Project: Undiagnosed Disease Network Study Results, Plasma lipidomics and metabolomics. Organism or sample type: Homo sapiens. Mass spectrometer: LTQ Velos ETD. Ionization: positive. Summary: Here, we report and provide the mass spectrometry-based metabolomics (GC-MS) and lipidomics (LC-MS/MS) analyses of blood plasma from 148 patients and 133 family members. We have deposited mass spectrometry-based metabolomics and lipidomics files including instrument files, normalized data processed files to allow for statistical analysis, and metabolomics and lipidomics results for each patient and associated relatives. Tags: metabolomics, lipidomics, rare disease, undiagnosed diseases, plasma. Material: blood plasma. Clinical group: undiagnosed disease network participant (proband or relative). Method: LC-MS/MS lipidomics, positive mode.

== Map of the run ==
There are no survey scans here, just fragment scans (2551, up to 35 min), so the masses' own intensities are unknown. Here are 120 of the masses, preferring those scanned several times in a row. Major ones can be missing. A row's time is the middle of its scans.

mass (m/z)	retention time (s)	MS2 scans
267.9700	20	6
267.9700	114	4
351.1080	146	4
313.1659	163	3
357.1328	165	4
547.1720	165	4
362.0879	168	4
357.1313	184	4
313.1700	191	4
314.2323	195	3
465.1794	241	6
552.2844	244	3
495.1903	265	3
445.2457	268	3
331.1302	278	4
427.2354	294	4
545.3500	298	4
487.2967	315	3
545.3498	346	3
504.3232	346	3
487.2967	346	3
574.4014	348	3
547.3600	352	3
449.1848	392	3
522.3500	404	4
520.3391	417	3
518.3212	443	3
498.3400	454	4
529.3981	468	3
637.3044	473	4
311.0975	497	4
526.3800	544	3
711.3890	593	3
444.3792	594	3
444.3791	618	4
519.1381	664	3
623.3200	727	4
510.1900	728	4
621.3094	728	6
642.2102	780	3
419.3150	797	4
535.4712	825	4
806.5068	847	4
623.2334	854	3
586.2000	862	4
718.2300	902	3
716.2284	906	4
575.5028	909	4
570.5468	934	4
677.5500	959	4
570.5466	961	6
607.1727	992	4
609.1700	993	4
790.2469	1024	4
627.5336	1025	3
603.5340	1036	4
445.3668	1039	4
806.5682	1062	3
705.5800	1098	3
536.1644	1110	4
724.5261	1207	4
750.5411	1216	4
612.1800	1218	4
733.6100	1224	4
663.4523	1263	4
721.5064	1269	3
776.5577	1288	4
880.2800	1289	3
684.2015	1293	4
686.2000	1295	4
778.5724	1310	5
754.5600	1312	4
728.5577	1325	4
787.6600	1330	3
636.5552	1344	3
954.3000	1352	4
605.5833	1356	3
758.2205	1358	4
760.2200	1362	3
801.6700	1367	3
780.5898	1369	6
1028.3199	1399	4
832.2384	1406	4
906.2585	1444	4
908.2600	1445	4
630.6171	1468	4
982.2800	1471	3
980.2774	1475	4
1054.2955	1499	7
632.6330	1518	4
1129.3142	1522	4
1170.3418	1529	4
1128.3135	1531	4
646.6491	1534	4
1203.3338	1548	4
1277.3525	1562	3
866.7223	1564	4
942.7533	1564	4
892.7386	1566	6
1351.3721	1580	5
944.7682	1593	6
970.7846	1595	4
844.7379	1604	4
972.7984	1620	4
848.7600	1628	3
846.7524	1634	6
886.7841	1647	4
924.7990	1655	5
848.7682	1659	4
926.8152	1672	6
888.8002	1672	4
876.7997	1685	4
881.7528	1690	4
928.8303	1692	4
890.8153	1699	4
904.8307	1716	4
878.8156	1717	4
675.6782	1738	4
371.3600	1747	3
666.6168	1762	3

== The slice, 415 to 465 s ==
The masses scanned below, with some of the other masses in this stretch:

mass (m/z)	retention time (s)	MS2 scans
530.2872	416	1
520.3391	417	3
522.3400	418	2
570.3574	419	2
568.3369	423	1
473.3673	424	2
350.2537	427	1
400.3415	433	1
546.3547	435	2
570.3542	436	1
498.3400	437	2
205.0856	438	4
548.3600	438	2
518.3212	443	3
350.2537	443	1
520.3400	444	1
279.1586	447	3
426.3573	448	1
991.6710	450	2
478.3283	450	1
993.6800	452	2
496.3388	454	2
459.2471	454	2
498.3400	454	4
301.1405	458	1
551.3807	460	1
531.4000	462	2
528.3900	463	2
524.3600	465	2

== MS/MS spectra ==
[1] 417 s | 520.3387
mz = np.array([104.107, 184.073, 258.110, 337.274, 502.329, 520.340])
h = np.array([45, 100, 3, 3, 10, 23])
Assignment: LPC 18:2, C26H50NO7P, [M+H]+; lysophosphatidylcholine by its class-specific fragments.
Annotated peaks: 104.107 C5H14NO+; 184.073 C5H15NO4P+; 502.329 C26H49NO6P+ (loss of H2O); 520.340 precursor

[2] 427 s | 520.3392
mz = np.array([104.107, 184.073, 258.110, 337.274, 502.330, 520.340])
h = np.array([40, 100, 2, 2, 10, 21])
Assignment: [M+H]+ of LPC 18:2, C26H50NO7P (rule-based lipid annotation).
Annotated peaks: 104.107 C5H14NO+; 184.073 C5H15NO4P+; 502.330 C26H49NO6P+ (loss of H2O); 520.340 precursor

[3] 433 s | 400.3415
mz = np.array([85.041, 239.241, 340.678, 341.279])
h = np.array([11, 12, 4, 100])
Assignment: The ion is C23H46NO4+. A better scan would help confirm this. Much of the strong signal is not assigned to this ion.

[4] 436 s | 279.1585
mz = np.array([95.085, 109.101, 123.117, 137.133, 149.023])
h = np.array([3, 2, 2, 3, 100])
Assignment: Tentatively Dibutyl phthalate, CCCCOC(=O)c1ccccc1C(=O)OCCCC or a related isomer (C16H22O4, [M+H]+).
Annotated peaks: 149.023 C8H5O3+

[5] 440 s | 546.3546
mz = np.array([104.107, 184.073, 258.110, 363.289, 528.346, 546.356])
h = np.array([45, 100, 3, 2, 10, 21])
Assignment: Fragments are those of a lysophosphatidylcholine. Mass fits LPC 20:3, C28H52NO7P, as [M+H]+.
Annotated peaks: 104.107 C5H14NO+; 184.073 C5H15NO4P+; 528.346 C28H51NO6P+ (loss of H2O); 546.356 precursor

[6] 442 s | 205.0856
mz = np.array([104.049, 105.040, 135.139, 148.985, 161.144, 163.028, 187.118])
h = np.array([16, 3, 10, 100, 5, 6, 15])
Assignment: Tentative composition C12H13O3+. A better scan would help confirm this. Much of the strong signal is not assigned to this ion.

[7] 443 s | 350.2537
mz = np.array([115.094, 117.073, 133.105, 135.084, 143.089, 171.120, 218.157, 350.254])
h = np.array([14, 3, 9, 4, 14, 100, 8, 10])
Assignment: Candidate ion formulas, none certain: C18H40NOS2+, score 0.17. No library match.

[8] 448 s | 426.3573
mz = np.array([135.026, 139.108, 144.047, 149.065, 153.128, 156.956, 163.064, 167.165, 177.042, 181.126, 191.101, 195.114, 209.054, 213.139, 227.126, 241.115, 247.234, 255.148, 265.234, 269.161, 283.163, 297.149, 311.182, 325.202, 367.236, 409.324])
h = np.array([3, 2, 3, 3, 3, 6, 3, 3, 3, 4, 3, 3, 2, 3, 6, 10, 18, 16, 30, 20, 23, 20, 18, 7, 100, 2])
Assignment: Tentative composition C25H48NO4+. A better scan would help confirm this. Much of the strong signal is not assigned to this ion.

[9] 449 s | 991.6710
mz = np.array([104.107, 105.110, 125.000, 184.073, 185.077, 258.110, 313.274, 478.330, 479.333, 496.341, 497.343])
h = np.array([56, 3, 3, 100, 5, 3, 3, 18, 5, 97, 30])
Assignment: The ion is C48H101N2O14P2+.
Annotated peaks: 104.107 C5H14NO+; 184.073 C5H15NO4P+

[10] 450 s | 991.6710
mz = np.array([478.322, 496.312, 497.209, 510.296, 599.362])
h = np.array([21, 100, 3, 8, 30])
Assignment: The ion is C48H101N2O14P2+. A better scan would help confirm this.

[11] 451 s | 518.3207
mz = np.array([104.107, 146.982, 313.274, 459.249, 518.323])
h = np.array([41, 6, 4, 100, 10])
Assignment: Likely the lipid LPC 16:0 (C24H50NO7P, [M+Na]+).
Annotated peaks: 104.107 C5H14NO+; 146.982 C2H5NaO4P+; 313.274 C19H37O3+; 459.249 C21H41NaO7P+ (loss of C3H9N); 518.323 precursor

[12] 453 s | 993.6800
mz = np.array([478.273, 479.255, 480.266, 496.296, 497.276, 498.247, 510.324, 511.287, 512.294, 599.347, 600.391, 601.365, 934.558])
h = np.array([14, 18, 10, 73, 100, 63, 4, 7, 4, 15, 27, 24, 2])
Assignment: Tentative composition C48H101N2O14P2+. What was isolated is the M+2 isotope of that ion.

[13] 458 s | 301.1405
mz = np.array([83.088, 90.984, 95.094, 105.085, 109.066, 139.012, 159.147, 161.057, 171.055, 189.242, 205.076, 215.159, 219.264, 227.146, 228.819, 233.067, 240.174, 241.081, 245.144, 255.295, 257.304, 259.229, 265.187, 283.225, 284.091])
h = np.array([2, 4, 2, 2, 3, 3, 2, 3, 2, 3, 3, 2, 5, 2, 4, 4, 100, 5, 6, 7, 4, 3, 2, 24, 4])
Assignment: The ion is C16H22NaO4+. Another ion of the same compound would help confirm this. Much of the strong signal is not assigned to this ion.

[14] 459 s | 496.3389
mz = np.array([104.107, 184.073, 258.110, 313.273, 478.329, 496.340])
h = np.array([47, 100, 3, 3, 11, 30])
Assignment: LPC 16:0, C24H50NO7P, [M+H]+; lysophosphatidylcholine by its class-specific fragments.
Annotated peaks: 104.107 C5H14NO+; 184.073 C5H15NO4P+; 478.329 C24H49NO6P+ (loss of H2O); 496.340 precursor

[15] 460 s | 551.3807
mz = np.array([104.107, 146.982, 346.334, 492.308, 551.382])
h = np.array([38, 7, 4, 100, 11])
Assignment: Mass differences fit C3H9N to 492.308. Fragments with one fitting formula: 104.107 C5H14NO+. No confident formula. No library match.

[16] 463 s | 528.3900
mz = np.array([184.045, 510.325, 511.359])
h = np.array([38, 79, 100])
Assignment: Tentative composition C29H54NO7+. A better scan would help confirm this.

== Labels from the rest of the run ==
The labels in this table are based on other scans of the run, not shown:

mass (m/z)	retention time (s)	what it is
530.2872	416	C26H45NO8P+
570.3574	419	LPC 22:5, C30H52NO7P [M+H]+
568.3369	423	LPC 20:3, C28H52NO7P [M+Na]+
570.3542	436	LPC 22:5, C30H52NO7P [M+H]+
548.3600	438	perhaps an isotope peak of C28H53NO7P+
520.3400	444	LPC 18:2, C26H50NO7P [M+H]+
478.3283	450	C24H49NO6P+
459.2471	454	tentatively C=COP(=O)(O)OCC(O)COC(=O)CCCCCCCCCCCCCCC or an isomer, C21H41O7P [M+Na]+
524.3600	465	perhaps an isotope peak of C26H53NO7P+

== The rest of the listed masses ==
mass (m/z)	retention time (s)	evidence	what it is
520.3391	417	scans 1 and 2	LPC 18:2, C26H50NO7P [M+H]+
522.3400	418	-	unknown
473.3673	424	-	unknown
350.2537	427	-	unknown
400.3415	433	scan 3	probably C23H46NO4+ (the spectrum may be mixed)
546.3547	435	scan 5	LPC 20:3, C28H52NO7P [M+H]+
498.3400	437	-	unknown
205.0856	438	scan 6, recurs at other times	tentatively C12H13O3+ (the spectrum may be mixed) (perhaps background, or a peak's tail)
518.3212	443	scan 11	likely LPC 16:0, C24H50NO7P [M+Na]+
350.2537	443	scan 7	unknown
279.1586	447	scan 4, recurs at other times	tentatively Dibutyl phthalate or an isomer, C16H22O4 [M+H]+, usually a lab contaminant (perhaps background, or a peak's tail)
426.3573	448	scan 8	tentatively C25H48NO4+ (the spectrum may be mixed)
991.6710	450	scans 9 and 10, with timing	probably [2M+H]+ of the molecule that gives 496.3388 (LPC 16:0)
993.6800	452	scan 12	perhaps an isotope peak of C48H101N2O14P2+
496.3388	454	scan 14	LPC 16:0, C24H50NO7P [M+H]+
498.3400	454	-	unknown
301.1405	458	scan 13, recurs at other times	probably C16H22NaO4+ (the spectrum may be mixed) (perhaps background, or a peak's tail)
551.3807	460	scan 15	unknown
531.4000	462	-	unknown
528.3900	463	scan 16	tentatively C29H54NO7+

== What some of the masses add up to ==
- At 454 s, 2 masses probably come from one molecule, LPC 16:0 (C24H50NO7P): 496.3388 [M+H]+ and 991.6710 [2M+H]+.